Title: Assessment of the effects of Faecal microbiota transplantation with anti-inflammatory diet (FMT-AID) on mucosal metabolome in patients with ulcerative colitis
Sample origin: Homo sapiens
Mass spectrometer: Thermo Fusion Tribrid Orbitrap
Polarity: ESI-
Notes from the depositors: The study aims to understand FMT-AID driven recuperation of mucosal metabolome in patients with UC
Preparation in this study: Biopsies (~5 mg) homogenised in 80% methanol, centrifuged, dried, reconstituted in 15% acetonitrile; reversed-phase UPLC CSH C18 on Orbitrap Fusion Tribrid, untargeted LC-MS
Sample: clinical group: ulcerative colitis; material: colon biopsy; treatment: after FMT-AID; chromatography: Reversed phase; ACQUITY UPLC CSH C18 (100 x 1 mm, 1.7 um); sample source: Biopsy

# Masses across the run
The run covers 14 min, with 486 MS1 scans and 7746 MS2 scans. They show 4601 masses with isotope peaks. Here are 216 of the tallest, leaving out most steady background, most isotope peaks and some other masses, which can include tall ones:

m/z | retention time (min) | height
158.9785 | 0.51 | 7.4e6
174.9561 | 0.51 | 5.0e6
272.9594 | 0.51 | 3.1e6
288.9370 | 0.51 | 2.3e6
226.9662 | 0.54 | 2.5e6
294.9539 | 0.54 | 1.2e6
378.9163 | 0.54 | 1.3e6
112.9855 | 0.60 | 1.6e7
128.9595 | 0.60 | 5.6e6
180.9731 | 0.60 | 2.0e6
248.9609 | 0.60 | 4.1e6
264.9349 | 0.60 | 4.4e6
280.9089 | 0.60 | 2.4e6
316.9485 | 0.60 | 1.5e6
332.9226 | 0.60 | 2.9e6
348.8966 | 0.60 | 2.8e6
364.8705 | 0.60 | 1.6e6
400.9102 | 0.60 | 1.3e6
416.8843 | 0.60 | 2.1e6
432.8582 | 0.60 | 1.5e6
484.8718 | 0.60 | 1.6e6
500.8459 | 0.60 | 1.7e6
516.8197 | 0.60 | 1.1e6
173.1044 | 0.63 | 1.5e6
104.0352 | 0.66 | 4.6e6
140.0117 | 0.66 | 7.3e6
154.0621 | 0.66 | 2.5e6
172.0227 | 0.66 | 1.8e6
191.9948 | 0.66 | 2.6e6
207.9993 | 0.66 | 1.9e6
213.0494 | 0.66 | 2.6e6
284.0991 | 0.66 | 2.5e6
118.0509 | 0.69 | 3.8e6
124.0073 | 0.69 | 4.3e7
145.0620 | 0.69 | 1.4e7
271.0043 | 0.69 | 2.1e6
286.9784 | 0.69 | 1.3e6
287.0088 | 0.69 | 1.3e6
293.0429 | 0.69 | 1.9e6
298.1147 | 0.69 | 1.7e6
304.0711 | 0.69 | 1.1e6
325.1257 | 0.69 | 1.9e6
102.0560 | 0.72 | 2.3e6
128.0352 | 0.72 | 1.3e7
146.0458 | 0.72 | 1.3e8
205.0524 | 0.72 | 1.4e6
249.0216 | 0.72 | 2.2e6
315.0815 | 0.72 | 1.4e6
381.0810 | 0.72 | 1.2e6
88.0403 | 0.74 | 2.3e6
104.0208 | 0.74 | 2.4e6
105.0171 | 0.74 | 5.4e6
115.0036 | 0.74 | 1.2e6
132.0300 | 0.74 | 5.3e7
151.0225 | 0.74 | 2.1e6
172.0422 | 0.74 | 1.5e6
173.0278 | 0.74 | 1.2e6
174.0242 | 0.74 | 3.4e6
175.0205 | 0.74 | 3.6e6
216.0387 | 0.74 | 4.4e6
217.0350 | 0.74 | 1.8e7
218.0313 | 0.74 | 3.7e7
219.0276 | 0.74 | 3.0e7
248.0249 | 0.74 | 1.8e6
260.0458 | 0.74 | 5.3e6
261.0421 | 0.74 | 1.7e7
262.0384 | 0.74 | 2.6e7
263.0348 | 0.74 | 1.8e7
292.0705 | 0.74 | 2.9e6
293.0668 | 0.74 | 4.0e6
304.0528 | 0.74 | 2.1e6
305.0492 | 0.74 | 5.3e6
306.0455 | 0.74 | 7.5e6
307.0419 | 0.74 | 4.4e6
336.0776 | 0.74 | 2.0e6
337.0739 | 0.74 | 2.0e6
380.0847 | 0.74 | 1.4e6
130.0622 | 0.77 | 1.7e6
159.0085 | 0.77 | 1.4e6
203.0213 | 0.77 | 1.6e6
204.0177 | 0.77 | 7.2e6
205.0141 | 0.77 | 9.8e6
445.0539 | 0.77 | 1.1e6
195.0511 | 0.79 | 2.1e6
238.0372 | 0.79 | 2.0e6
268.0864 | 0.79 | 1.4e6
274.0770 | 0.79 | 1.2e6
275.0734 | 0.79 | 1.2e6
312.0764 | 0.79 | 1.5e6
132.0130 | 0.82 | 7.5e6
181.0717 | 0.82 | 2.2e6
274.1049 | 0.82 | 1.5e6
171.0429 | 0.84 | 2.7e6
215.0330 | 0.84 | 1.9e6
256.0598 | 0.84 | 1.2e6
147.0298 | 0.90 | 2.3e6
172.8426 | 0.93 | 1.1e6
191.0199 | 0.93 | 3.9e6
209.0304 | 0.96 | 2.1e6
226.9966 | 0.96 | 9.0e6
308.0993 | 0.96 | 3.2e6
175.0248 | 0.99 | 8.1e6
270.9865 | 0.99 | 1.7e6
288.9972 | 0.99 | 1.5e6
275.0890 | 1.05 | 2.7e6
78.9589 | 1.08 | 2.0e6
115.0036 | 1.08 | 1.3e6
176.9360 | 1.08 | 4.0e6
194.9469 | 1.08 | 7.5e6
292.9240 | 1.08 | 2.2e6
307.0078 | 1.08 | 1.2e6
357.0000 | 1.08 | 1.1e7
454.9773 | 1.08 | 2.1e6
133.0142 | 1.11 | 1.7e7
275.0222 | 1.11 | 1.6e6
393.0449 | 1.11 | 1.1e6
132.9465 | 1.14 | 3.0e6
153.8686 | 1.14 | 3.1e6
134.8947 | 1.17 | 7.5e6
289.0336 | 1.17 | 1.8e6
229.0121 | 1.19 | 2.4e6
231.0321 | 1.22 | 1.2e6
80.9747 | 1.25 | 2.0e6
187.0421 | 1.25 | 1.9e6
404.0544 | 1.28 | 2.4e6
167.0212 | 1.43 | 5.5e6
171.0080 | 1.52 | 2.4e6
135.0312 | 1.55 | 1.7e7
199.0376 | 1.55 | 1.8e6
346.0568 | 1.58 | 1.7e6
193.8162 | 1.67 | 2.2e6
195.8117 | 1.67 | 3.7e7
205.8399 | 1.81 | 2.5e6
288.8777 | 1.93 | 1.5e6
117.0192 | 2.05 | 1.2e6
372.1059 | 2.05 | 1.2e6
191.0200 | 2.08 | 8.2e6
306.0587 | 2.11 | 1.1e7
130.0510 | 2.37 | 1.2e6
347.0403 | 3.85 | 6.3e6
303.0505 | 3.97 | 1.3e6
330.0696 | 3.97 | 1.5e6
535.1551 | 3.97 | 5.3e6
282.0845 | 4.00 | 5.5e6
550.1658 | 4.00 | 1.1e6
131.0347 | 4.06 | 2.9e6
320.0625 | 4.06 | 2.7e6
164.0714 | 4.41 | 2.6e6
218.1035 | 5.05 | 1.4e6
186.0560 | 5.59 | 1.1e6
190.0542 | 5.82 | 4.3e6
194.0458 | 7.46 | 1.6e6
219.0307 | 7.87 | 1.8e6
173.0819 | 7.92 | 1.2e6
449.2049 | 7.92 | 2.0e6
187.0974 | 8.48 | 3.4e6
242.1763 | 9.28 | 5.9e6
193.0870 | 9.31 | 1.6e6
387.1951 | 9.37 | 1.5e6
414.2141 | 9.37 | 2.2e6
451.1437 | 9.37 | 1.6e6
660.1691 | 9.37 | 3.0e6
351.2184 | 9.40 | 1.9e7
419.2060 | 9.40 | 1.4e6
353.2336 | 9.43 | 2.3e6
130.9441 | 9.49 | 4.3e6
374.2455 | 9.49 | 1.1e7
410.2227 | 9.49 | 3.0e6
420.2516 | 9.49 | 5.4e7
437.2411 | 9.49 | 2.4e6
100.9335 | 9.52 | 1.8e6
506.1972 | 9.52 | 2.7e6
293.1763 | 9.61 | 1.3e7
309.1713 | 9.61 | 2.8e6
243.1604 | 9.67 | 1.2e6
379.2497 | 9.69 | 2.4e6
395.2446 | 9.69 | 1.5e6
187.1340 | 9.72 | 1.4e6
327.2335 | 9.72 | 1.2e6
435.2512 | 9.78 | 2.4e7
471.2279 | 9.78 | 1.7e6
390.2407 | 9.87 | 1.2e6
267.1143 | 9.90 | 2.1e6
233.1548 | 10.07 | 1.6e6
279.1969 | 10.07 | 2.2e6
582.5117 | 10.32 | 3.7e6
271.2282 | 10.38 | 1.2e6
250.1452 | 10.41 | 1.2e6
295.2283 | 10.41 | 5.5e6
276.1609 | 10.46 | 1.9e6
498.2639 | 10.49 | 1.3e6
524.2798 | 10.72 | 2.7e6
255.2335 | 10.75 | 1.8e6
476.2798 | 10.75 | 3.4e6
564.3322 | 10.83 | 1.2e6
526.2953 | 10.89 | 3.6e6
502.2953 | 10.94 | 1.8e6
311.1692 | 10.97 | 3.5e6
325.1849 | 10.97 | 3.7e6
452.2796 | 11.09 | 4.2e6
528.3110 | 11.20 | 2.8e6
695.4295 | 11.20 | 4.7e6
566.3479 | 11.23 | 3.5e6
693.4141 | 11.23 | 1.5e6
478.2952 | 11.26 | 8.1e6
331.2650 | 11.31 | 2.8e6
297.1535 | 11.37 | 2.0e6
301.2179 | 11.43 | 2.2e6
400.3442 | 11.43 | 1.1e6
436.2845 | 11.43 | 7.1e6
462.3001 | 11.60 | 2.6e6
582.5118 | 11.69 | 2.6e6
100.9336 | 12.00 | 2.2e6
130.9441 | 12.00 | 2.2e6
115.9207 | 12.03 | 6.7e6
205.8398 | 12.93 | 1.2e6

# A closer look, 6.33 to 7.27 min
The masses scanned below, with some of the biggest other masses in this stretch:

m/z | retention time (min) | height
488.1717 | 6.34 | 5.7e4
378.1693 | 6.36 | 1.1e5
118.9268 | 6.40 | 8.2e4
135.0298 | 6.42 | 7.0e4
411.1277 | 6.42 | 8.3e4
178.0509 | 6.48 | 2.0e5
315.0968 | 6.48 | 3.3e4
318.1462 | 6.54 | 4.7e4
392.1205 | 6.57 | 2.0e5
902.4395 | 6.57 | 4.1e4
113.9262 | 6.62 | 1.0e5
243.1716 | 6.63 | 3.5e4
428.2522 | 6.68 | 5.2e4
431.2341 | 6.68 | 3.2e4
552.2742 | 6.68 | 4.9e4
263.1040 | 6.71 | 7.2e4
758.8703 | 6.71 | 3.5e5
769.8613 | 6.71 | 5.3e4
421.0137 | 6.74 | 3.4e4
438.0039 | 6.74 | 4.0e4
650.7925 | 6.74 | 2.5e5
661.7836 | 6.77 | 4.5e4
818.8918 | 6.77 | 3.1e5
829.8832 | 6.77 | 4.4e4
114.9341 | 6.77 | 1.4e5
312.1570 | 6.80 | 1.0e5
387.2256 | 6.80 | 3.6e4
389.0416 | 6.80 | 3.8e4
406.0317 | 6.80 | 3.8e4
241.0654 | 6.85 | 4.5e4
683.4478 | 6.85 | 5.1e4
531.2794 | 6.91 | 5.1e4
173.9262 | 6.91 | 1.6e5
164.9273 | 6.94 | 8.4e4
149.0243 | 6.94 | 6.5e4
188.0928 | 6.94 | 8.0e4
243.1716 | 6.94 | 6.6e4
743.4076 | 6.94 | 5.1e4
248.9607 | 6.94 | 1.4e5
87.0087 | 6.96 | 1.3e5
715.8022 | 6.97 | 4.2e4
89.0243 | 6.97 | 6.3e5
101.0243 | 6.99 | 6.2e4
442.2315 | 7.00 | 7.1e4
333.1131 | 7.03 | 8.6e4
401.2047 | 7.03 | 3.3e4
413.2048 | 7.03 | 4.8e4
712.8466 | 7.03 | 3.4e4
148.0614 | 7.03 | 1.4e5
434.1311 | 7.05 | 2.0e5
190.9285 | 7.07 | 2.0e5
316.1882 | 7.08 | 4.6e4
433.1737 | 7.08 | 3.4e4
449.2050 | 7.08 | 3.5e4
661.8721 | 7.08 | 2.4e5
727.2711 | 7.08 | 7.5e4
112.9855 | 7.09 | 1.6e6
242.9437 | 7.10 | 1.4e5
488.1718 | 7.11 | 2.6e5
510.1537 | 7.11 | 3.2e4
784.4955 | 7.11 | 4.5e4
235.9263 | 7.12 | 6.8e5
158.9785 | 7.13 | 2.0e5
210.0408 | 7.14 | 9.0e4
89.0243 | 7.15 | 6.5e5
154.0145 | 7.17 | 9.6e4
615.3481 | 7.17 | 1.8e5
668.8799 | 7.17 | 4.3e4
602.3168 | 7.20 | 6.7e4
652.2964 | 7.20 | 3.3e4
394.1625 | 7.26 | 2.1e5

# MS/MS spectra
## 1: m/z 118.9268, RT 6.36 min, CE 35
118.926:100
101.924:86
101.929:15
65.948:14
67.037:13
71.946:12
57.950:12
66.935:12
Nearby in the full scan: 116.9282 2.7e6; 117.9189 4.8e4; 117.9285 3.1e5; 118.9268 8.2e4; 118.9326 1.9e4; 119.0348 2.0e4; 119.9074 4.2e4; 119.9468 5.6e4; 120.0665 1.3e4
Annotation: Likely inorganic or metal-containing ion.

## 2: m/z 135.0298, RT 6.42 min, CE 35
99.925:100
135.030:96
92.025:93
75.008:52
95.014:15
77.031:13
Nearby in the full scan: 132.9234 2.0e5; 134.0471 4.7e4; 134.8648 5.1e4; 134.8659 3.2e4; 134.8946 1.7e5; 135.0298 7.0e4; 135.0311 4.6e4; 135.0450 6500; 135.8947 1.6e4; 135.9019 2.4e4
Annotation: Precursor loses C2H4O2 to 75.008. Ion formula C4H7O5-; adduct and structure open. A better scan would help confirm this. The spectrum may be mixed.

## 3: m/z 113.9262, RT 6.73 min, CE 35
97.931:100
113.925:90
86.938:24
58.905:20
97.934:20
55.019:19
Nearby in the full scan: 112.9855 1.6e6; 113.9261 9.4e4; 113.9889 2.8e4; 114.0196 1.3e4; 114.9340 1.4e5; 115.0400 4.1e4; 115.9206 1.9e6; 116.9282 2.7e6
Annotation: Likely inorganic or metal-containing ion.

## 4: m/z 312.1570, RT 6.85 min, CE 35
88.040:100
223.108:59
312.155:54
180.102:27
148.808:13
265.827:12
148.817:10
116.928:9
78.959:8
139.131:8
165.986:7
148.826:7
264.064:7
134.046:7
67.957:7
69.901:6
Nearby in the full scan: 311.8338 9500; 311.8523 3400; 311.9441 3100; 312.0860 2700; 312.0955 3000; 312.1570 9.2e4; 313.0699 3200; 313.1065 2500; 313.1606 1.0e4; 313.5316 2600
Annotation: Ion formula C14H22N3O5-; adduct and structure open. A better scan would help confirm this.

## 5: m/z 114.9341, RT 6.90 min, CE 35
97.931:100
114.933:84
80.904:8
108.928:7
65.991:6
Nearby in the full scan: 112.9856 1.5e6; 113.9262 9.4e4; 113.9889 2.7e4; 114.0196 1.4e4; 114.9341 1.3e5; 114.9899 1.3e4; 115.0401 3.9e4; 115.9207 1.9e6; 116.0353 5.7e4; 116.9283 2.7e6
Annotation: Likely inorganic or metal-containing ion.

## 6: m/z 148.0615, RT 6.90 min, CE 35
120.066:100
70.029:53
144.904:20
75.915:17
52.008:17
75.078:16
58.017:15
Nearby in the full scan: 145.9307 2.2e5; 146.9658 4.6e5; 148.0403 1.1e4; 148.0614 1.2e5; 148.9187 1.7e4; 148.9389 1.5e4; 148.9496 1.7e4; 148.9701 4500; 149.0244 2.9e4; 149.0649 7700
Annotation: Precursor loses CO to 120.066. Fragments: 120.066 C4H10NO3-, 70.029 C3H4NO-. Ion formula probably C5H10NO4-.

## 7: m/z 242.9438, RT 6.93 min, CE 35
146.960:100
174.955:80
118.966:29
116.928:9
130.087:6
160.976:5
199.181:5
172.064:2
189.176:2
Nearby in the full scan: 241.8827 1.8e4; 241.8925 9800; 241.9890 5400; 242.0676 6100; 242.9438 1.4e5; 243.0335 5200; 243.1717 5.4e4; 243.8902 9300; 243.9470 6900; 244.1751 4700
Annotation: Likely inorganic or metal-containing ion. A better scan would help confirm this.

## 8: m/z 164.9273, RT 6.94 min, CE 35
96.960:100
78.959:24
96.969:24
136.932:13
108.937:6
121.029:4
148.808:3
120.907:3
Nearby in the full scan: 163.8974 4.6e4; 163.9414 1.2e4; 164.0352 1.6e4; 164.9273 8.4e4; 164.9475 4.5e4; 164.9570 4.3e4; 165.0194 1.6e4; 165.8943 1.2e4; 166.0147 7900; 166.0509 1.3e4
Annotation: Likely inorganic or metal-containing ion. The spectrum may be mixed.

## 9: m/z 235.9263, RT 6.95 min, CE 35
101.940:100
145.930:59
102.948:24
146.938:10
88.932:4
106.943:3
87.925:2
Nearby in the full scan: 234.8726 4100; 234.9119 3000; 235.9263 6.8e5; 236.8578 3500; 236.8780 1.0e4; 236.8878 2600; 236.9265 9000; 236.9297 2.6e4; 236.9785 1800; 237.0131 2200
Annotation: Likely inorganic or metal-containing ion.

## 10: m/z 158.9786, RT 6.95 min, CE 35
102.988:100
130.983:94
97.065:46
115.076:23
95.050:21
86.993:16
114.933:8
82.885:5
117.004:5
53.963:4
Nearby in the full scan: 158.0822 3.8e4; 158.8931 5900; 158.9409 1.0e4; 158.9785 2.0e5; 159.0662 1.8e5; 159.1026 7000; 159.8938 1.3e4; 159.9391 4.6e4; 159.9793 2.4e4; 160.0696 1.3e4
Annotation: Reads as magnesium adduct ion (MgC3H3O6-). The spectrum may be mixed.

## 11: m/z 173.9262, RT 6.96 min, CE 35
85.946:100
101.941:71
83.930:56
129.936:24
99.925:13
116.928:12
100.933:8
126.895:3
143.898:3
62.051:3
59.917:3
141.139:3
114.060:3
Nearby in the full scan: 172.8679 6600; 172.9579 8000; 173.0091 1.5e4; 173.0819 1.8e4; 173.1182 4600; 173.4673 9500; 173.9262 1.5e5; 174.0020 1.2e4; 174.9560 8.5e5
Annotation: Likely inorganic or metal-containing ion.

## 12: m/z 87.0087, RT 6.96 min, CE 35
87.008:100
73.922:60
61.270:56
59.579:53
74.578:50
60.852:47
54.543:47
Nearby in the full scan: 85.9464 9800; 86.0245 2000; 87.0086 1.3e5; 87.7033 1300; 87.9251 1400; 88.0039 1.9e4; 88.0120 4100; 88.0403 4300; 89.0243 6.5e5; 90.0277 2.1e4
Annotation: Ion formula probably C3H3O3-. A better scan would help confirm this. Some main peaks are unassigned, so the spectrum may be mixed.

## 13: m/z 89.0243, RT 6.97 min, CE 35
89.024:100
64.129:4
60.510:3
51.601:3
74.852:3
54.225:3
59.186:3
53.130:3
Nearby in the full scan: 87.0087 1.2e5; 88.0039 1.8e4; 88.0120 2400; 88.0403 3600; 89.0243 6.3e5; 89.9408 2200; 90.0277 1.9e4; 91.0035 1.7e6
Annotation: Ion formula C3H5O3-; adduct and structure open. A better scan would help confirm this.

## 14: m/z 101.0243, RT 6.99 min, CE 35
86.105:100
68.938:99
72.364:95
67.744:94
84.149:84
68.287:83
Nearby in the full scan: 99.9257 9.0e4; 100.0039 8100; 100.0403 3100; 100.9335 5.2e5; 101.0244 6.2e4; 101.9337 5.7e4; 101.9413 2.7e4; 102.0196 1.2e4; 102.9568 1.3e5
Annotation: Ion formula probably C4H5O3-. May be an in-source fragment. Some main peaks are unassigned, so the spectrum may be mixed. The spectrum may be mixed.

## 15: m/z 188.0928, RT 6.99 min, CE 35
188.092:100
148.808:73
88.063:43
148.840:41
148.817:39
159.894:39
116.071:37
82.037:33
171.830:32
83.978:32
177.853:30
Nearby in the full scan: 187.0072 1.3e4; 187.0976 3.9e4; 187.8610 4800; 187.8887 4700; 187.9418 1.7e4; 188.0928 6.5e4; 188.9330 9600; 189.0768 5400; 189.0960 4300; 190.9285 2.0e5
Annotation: Ion formula C8H14NO4-; adduct and structure open. A better scan would help confirm this. Some main peaks are unassigned, so the spectrum may be mixed.

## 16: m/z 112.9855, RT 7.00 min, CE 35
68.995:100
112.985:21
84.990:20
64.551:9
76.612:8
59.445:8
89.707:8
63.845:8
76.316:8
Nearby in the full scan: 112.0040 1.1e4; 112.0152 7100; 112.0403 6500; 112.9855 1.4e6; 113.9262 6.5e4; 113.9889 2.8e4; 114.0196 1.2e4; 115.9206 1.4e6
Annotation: Precursor loses CO to 84.990, CO2 to 68.995. Fragments: 84.990 CF3O-, 68.995 CF3-. [M-H]- of C2HF3O2, probably Trifluoroacetic acid, O=C(O)C(F)(F)F.
Ranked candidates for C2HF3O2 [M-H]-:
  Trifluoroacetic acid, O=C(O)C(F)(F)F: 0.81
  other: 0.19

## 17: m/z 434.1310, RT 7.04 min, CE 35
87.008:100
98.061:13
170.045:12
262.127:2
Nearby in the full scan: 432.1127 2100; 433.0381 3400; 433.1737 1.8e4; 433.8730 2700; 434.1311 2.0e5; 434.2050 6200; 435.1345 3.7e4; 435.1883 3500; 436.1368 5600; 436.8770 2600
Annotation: Assigned ions: 98.061 C5H8NO-, 87.008 C3H3O3-. Ion formula probably C17H24NO12-.
Ranked candidates for C17H25NO12 [M-H]-:
  CC(=O)NC1C(O)CC(O)(C(=O)O)OC1C(OC(C)=O)C(COC(C)=O)OC(C)=O: 0.33
  other: 0.67

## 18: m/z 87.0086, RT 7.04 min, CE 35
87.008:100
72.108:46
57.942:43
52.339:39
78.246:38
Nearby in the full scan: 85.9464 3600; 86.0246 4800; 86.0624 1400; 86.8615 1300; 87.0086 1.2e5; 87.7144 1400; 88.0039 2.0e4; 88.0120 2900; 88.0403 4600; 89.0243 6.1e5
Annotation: Ion formula probably C3H3O3-. A better scan would help confirm this. Some main peaks are unassigned, so the spectrum may be mixed.

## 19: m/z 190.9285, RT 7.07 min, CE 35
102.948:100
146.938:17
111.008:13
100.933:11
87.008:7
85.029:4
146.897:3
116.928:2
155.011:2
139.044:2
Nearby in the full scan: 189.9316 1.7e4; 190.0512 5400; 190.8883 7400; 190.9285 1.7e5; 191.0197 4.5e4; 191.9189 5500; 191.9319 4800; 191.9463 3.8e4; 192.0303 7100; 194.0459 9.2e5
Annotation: Likely inorganic or metal-containing ion.

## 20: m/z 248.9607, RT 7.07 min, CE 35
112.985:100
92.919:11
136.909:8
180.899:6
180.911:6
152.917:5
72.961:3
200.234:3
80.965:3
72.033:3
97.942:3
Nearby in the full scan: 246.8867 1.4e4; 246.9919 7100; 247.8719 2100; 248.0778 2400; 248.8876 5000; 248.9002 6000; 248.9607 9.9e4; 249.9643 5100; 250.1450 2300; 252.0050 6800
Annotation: Likely inorganic or metal-containing ion. A better scan would help confirm this.

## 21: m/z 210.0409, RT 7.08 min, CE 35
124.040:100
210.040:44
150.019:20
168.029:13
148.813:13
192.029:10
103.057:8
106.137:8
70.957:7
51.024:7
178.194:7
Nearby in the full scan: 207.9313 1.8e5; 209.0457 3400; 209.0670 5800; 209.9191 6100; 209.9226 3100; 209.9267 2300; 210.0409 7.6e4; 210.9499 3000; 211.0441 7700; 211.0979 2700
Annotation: Ion formula C9H8NO5-; adduct and structure open.

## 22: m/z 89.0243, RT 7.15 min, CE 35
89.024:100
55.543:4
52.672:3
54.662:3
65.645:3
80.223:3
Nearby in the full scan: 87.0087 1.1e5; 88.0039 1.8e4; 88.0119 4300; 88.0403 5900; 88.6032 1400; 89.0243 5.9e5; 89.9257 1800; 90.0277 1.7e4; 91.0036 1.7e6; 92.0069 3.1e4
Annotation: Ion formula C3H5O3-; adduct and structure open. A better scan would help confirm this.

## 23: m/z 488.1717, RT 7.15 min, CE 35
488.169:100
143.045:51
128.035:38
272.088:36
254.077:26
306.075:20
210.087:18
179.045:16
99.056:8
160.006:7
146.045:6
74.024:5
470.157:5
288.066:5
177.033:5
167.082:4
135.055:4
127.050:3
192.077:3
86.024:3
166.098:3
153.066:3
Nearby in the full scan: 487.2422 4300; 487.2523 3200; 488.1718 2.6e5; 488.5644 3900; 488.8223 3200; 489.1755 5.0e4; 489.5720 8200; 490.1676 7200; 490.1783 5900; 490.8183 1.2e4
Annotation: Assigned product ions: 272.088 C10H14N3O6-, 143.045 C5H7N2O3-, 128.035 C5H6NO3-. Ion C20H30N3O9S-, likely [M-H]- of C20H31N3O9S; structure open. Likely class: Carboxylic acids and derivatives.

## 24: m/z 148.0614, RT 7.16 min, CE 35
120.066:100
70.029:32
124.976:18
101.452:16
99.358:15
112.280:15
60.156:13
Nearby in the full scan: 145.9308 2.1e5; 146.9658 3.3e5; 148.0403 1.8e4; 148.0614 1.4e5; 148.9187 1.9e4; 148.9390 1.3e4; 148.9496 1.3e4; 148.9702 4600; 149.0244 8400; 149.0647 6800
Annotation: Precursor loses CO to 120.066. Assigned product ions: 120.066 C4H10NO3-, 70.029 C3H4NO-. Ion formula probably C5H10NO4-.

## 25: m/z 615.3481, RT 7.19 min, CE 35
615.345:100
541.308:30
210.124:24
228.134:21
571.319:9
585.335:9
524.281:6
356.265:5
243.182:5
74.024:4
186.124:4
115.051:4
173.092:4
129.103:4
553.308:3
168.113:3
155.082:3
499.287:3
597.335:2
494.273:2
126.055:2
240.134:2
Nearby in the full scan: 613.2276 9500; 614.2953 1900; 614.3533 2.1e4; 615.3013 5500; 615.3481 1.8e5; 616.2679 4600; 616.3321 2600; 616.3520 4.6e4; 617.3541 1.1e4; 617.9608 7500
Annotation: Assigned ions: 541.308 C23H41N8O7-, 228.134 C10H18N3O3-, 210.124 C10H16N3O2-. Ion formula C26H47N8O9-; adduct and structure open.

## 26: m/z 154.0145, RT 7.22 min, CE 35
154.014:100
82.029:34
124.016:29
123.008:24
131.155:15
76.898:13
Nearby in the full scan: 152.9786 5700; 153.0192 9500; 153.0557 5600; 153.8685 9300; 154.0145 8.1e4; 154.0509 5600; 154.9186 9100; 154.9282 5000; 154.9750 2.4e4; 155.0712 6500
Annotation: Tentatively 4-Nitrocatechol, O=[N+]([O-])c1ccc(O)c(O)c1 (C6H5NO4, [M-H]-).

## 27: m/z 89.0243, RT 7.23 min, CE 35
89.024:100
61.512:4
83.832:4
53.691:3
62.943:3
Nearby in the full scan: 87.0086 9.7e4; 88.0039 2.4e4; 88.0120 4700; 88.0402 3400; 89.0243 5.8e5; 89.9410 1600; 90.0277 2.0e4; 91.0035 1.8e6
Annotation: Ion formula C3H5O3-; adduct and structure open. A better scan would help confirm this.

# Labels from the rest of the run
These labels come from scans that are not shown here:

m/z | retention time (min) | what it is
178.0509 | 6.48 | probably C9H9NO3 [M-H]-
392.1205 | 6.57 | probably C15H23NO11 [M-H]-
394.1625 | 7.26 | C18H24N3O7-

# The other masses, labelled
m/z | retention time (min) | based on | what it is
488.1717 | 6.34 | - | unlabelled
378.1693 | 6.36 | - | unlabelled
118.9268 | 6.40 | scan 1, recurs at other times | probably an inorganic or metal-containing ion (perhaps background, or a peak's tail)
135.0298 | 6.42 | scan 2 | probably C4H7O5- (the spectrum may be mixed)
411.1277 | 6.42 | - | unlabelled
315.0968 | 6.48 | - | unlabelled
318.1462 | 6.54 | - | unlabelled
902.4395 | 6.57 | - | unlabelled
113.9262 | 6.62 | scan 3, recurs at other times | probably an inorganic or metal-containing ion (perhaps background, or a peak's tail)
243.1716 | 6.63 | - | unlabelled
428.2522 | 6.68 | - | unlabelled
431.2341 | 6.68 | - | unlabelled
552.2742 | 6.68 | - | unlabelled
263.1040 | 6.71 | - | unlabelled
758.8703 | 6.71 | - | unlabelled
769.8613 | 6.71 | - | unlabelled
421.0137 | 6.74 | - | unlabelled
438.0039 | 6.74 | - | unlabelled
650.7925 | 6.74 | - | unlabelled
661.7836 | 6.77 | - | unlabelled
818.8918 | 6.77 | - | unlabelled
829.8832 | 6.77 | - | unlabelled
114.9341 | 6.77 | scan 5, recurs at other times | probably an inorganic or metal-containing ion (perhaps background, or a peak's tail)
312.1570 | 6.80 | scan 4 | probably C14H22N3O5-
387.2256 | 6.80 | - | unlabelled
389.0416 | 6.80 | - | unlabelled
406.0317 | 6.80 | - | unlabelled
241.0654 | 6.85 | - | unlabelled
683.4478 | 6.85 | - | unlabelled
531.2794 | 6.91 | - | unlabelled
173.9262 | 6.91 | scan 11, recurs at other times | probably an inorganic or metal-containing ion (perhaps background, or a peak's tail)
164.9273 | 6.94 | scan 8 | probably an inorganic or metal-containing ion
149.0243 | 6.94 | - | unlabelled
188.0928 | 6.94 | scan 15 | probably C8H14NO4- (the spectrum may be mixed)
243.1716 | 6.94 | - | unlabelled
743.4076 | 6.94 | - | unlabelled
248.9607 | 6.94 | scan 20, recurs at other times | probably an inorganic or metal-containing ion (perhaps background, or a peak's tail)
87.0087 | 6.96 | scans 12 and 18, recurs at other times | tentatively C3H3O3- (the spectrum may be mixed) (perhaps background, or a peak's tail)
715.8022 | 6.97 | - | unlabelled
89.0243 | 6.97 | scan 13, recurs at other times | probably C3H5O3- (perhaps background, or a peak's tail)
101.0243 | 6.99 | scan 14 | tentatively C4H5O3- (the spectrum may be mixed)
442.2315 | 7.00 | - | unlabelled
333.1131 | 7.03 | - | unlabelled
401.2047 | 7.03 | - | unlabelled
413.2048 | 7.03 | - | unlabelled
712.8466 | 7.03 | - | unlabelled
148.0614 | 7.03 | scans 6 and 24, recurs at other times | tentatively C5H10NO4- (perhaps background, or a peak's tail)
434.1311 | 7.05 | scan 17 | tentatively C17H24NO12-
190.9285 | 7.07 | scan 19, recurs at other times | probably an inorganic or metal-containing ion (perhaps background, or a peak's tail)
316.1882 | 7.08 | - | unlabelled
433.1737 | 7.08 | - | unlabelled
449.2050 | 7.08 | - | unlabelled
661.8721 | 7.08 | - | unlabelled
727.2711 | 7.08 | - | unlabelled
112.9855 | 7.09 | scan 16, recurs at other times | likely Trifluoroacetic acid, C2HF3O2 [M-H]-, usually a lab contaminant (perhaps background, or a peak's tail)
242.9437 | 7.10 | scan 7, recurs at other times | probably an inorganic or metal-containing ion (perhaps background, or a peak's tail)
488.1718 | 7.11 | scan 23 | probably C20H31N3O9S [M-H]-
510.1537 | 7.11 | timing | probably [M+Na-2H]- of the molecule that gives 488.1718 (C20H31N3O9S)
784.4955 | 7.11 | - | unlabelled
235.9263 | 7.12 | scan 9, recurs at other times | probably an inorganic or metal-containing ion (perhaps background, or a peak's tail)
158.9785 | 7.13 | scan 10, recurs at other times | probably a magnesium adduct ion (perhaps background, or a peak's tail)
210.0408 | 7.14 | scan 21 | C9H8NO5-
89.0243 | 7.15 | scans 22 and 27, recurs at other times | probably C3H5O3- (perhaps background, or a peak's tail)
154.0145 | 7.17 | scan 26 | tentatively 4-Nitrocatechol, C6H5NO4 [M-H]-
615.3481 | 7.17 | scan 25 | C26H47N8O9-
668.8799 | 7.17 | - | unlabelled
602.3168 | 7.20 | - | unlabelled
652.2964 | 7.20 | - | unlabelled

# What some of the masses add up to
- At 7.11 min, 2 masses probably come from one molecule, C20H31N3O9S: 488.1718 [M-H]- and 510.1537 [M+Na-2H]-.